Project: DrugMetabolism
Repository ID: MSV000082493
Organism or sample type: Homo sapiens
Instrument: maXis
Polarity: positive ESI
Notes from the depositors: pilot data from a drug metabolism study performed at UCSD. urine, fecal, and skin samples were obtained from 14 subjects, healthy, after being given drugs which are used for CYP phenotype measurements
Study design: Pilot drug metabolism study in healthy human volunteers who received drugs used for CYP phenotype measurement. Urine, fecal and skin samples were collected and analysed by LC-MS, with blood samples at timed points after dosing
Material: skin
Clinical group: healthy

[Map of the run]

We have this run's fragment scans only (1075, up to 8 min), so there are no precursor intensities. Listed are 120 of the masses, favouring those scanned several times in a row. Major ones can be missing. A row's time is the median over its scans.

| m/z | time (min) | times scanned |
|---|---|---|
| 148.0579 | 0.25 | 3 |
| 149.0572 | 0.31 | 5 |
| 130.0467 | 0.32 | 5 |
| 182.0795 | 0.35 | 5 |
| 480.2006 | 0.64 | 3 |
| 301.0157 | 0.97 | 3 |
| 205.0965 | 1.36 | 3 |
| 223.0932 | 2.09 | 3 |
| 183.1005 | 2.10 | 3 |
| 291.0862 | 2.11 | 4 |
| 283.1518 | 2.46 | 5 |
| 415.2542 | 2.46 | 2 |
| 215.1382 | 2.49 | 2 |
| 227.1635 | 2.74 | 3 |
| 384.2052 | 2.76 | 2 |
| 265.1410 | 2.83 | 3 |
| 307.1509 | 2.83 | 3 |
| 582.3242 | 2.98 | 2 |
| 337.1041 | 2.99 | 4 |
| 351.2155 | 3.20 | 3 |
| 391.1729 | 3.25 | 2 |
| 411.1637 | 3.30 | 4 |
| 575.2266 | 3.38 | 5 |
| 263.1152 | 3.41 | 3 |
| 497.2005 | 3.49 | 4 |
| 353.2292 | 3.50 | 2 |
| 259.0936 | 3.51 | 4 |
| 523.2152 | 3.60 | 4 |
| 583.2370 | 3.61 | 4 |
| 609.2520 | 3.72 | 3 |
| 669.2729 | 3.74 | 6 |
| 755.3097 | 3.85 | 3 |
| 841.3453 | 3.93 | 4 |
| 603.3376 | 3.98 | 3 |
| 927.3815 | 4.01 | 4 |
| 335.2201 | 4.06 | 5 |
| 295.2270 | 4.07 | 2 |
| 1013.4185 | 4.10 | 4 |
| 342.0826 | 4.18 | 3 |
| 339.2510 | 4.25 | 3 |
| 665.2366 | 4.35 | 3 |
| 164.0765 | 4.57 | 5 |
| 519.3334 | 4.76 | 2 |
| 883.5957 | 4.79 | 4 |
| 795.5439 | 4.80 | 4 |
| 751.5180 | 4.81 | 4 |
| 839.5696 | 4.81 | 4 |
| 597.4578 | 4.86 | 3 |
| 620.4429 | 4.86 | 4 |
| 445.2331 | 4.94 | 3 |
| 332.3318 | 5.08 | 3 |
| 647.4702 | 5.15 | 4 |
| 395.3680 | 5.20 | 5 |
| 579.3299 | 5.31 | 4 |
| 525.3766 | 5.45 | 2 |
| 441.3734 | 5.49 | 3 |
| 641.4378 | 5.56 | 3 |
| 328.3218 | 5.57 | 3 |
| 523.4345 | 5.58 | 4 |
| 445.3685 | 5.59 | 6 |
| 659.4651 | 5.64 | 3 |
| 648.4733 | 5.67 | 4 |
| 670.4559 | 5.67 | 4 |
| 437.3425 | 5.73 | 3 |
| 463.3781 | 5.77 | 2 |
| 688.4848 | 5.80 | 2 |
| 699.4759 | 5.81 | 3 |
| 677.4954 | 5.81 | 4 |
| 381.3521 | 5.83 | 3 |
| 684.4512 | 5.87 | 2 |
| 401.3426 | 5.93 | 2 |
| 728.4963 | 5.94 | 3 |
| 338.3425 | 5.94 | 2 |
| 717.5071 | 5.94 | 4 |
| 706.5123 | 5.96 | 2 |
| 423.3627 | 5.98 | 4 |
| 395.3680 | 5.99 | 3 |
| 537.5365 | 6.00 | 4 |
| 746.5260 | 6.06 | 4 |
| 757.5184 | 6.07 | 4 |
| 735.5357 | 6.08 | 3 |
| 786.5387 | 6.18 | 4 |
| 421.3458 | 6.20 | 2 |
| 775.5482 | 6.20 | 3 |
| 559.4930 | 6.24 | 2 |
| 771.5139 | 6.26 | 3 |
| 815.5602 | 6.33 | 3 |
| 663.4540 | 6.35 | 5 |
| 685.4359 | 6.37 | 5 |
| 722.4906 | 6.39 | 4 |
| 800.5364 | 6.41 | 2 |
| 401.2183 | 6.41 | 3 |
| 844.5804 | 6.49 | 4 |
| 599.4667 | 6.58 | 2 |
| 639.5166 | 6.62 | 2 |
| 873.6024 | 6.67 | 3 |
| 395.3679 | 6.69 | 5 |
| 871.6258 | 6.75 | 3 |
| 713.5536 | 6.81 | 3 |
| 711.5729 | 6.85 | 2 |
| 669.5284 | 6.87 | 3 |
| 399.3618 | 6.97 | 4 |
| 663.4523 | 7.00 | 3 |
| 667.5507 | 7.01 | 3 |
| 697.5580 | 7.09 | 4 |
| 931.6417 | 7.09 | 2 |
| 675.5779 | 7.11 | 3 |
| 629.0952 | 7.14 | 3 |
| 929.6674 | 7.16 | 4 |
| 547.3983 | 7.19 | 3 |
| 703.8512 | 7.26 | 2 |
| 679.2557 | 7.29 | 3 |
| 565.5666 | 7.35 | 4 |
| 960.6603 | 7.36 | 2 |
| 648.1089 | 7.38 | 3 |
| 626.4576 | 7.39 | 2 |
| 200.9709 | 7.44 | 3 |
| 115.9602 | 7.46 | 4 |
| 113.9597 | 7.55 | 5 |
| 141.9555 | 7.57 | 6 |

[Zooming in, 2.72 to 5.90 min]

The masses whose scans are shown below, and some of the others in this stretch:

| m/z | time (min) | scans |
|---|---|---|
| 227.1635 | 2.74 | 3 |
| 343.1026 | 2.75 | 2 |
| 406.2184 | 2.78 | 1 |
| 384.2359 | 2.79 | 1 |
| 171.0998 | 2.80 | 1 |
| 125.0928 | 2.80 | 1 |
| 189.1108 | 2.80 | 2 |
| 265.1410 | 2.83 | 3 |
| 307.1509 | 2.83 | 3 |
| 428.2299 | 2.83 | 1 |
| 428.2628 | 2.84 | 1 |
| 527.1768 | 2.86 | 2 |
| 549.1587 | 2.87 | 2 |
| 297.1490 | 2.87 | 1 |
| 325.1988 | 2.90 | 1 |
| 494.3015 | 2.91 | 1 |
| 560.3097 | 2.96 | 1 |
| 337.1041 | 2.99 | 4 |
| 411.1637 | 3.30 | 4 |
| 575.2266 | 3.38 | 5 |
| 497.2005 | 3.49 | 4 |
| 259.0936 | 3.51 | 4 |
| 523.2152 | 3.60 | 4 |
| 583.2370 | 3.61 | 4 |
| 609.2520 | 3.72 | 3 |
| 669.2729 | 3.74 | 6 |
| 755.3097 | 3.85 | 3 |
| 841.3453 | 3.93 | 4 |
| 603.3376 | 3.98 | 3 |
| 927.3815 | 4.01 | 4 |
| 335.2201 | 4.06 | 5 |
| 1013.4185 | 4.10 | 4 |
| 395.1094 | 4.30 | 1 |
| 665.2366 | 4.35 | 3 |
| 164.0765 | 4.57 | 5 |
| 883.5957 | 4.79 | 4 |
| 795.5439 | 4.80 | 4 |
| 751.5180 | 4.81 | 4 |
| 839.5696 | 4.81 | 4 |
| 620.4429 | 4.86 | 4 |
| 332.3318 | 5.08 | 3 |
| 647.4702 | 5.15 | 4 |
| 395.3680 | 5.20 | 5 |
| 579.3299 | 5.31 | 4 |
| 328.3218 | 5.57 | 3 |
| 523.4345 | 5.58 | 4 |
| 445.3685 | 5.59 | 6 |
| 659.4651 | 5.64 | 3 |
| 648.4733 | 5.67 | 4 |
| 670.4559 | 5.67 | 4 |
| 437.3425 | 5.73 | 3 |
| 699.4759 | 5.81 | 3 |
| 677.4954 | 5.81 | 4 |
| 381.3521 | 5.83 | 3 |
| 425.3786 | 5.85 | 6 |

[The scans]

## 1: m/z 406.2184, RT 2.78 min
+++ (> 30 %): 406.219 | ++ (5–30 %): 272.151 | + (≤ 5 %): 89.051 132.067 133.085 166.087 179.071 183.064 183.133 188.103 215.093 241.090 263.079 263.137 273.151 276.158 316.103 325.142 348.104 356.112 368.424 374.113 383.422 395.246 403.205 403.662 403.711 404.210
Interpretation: Best ion formula, uncertain: C22H32NO6+. Another ion of the same compound would help confirm this. Confidence 0.60.
Annotated peaks: 179.071: C10H11O3+; 183.064: C9H11O4+; 272.151: C13H22NO5+; 276.158: C16H22NO3+; 325.142: C20H21O4+; 406.219: C22H32NO6+ precursor

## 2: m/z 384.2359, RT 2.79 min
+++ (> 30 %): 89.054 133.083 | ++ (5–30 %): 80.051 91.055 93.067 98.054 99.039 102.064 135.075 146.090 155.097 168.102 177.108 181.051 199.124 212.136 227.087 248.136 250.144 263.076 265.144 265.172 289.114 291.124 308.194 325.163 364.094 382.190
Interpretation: Ion formula C18H35NNaO6+; adduct and structure open. Another ion of the same compound would help confirm this. Some main peaks are unassigned, so the spectrum may be mixed.

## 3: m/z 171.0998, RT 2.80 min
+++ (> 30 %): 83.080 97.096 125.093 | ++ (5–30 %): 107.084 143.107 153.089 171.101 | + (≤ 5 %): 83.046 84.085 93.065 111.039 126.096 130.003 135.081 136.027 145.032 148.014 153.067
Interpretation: Ion formula C9H15O3+; adduct and structure open. This scan alone may not settle the call. Some main peaks are unassigned, so the spectrum may be mixed.

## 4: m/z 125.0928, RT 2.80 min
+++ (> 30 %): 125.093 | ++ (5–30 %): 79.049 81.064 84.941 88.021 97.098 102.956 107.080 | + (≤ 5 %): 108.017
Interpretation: Best ion formula, uncertain: C6H14NaO+. This scan alone may not settle the call.

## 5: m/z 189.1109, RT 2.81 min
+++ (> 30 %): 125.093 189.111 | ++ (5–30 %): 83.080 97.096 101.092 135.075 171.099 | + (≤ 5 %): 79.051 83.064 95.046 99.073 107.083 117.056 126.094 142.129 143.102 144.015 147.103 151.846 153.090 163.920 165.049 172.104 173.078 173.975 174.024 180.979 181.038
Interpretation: [M+H]+ of C9H16O4; best candidate, uncertain: Azelaic acid, O=C(O)CCCCCCCC(=O)O.

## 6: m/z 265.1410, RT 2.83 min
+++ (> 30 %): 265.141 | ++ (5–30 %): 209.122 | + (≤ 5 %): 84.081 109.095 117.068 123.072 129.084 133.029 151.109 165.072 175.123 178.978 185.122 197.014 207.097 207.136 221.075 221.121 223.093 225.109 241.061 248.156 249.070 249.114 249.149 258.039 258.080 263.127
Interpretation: Precursor loses C3H6 to 223.093. Fragments with one fitting formula: 84.081 C5H10N+. Possible markers: 84.081 (lysine or pipecolate immonium). No formula scored well. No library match.

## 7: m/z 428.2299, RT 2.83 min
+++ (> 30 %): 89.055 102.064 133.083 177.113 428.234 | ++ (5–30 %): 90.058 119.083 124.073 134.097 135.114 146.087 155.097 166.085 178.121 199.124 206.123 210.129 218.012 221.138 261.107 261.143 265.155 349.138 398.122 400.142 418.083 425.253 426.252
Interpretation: Fragments with one fitting formula: 134.097 C9H12N+, 102.064 C3H8N3O+. No formula scored well. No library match.

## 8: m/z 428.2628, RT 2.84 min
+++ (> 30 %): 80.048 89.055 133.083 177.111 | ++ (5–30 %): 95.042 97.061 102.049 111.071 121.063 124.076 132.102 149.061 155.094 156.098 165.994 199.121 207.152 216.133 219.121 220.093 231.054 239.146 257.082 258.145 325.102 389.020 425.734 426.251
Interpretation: Best ion formula, uncertain: C22H38NO7+. The call may need more than this one scan.

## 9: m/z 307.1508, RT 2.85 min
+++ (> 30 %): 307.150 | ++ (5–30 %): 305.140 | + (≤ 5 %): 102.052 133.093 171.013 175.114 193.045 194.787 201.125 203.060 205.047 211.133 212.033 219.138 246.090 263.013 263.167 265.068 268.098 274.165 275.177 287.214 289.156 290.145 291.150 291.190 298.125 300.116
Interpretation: Best ion formula, uncertain: C15H24NaO5+. This scan alone may not settle the call.

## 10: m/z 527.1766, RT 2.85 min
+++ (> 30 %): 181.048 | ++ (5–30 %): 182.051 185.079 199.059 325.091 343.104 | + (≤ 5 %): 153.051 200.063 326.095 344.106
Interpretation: Tentatively COc1cc(C(=O)OCC2OC(Oc3cc(OC)c(OC)c(OC)c3)C(O)C(O)C2O)cc(OC)c1O or a related isomer (C24H30O13, [M+H]+). Confidence 0.53.
Possible structures for C24H30O13 [M+H]+ (probability): COc1cc(C(=O)OCC2OC(Oc3cc(OC)c(OC)c(OC)c3)C(O)C(O)C2O)cc(OC)c1O, p=0.12; COc1cc(OC)c(OC2OC(COC(=O)c3cc(OC)c(O)c(OC)c3)C(O)C(O)C2O)c(OC)c1 (in silico), p=0.04; something else, p=0.84
Annotated peaks: 181.048: C9H9O4+; 185.079: C9H13O4+; 199.059: C9H11O5+; 325.091: C15H17O8+; 343.104: C15H19O9+

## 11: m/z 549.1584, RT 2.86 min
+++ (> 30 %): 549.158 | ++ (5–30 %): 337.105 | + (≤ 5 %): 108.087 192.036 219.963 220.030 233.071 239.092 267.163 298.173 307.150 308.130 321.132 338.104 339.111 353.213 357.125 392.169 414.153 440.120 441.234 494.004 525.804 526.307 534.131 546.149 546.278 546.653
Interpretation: Comes out with scan 10, and the two masses fit one molecule, C24H30O13, as [M+H]+ there and [M+Na]+ here. That would make the ion C24H30NaO13+.
Annotated peaks: 239.092: C12H15O5+; 549.158: C24H30NaO13+ precursor

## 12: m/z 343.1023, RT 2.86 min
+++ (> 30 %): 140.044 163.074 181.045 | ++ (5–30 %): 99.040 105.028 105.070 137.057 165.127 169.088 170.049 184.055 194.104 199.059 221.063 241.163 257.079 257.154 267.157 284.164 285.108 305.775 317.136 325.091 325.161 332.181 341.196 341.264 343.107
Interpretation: Best ion formula, uncertain: C15H19O9+. This scan alone may not settle the call. Some main peaks are unassigned, so the spectrum may be mixed.

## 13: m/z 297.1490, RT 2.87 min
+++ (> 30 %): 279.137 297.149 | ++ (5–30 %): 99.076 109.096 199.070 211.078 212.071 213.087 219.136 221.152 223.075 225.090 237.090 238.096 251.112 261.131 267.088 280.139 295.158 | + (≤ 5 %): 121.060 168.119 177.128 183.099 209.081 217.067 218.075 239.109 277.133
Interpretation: Best ion formula, uncertain: C19H21O3+.

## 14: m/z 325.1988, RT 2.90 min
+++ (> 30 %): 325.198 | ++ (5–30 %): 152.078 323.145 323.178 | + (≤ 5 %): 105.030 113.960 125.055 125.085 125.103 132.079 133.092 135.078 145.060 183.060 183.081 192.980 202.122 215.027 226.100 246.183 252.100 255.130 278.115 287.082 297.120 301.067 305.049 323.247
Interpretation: Best ion formula, uncertain: C16H30NaO5+. This scan alone may not settle the call.

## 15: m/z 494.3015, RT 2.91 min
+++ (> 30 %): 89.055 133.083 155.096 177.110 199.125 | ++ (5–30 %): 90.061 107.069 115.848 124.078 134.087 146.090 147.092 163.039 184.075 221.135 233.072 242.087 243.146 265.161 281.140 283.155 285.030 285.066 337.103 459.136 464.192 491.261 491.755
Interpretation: Fragments with one fitting formula: 146.090 C5H12N3O2+, 107.069 C4H11O3+. No formula scored well. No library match.

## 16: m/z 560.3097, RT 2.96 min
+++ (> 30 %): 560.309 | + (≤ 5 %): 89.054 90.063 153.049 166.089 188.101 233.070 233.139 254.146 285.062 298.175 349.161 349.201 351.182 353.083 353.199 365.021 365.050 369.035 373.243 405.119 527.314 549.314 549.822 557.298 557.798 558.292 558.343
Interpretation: Best ion formula, uncertain: C27H46NO11+. This scan alone may not settle the call.

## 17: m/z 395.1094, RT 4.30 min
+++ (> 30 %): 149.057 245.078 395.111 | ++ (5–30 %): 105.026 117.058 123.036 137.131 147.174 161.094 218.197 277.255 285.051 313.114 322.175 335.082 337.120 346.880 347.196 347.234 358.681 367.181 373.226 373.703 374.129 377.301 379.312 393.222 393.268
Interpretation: Best ion formula, uncertain: C20H20NaO7+.

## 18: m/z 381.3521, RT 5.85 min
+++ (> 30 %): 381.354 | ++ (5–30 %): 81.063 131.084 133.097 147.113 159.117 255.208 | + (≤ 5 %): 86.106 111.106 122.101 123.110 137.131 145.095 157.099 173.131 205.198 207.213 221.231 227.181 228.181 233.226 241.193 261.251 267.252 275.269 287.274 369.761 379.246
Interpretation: Best ion formula, uncertain: C28H45+.

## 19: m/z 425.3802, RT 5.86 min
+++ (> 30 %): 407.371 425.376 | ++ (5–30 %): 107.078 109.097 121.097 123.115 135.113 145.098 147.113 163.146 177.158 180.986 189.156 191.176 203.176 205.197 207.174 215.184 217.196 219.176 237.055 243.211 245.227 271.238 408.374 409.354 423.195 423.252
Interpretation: Best ion formula, uncertain: C30H49O+.

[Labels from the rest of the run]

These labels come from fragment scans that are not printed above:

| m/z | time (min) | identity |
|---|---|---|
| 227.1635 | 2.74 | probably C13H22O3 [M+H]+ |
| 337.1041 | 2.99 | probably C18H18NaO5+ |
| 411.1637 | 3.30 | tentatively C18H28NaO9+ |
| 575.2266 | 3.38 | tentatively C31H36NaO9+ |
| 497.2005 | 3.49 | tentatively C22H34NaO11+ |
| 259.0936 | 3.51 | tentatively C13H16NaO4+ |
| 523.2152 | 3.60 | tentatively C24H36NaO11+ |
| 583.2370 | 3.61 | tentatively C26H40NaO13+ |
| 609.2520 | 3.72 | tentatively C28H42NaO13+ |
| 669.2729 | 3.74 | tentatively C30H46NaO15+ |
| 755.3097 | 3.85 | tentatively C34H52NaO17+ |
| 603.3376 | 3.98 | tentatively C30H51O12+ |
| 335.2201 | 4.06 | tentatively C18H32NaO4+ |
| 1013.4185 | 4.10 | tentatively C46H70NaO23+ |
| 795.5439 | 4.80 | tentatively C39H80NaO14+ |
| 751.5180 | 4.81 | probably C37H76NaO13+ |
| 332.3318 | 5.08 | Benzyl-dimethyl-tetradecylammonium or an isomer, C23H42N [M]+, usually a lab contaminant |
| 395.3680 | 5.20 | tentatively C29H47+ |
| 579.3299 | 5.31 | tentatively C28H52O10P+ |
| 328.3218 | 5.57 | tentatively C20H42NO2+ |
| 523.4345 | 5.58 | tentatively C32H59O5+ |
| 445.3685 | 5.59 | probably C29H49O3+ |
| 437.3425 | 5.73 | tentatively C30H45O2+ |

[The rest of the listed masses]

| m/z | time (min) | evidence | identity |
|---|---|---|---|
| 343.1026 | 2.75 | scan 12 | tentatively C15H19O9+ (the spectrum may be mixed) |
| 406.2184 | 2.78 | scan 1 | tentatively C22H32NO6+, in a PEG-type series, so probably a contaminant |
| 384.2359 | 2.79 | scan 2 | probably C18H35NNaO6+ (the spectrum may be mixed) |
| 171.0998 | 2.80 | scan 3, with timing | probably [M+H-H2O]+ of the molecule that gives 189.1108 (tentatively Azelaic acid) |
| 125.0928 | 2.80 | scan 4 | tentatively C6H14NaO+ |
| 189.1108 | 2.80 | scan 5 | tentatively Azelaic acid, C9H16O4 [M+H]+ |
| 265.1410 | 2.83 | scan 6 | unlabelled |
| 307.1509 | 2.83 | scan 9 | tentatively C15H24NaO5+ |
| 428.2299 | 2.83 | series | likely a PEG-type polymer or detergent, in a series 44.026 Da apart in neutral mass |
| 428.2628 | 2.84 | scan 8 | tentatively C22H38NO7+ |
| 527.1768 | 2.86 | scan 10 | tentatively COc1cc(C(=O)OCC2OC(Oc3cc(OC)c(OC)c(OC)c3)C(O)C(O)C2O)cc(OC)c1O or an isomer, C24H30O13 [M+H]+ |
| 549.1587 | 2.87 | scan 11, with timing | probably [M+Na]+ of the molecule that gives 527.1768 (C24H30O13) |
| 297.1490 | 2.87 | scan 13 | tentatively C19H21O3+ |
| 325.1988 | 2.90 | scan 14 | tentatively C16H30NaO5+ |
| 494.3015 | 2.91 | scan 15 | unlabelled |
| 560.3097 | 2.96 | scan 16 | tentatively C27H46NO11+, in a PEG-type series, so probably a contaminant |
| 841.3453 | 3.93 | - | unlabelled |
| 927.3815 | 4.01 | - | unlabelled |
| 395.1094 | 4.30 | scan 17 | tentatively C20H20NaO7+ |
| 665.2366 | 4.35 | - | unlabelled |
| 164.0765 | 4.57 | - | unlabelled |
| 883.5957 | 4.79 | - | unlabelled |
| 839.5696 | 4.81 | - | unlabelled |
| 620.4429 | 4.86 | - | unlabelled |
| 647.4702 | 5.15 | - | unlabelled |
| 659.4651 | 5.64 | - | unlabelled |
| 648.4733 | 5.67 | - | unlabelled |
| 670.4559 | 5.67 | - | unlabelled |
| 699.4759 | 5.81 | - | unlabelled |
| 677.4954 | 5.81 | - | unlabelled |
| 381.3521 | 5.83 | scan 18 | tentatively C28H45+ |
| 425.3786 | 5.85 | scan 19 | tentatively C30H49O+ |

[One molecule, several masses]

- At 2.80 min, 2 masses probably come from one molecule, tentatively Azelaic acid (C9H16O4): 189.1108 [M+H]+ and 171.0998 [M+H-H2O]+.
- At 2.86 min, 2 masses probably come from one molecule, tentatively COc1cc(C(=O)OCC2OC(Oc3cc(OC)c(OC)c(OC)c3)C(O)C(O)C2O)cc(OC)c1O or an isomer (C24H30O13): 527.1768 [M+H]+ and 549.1587 [M+Na]+.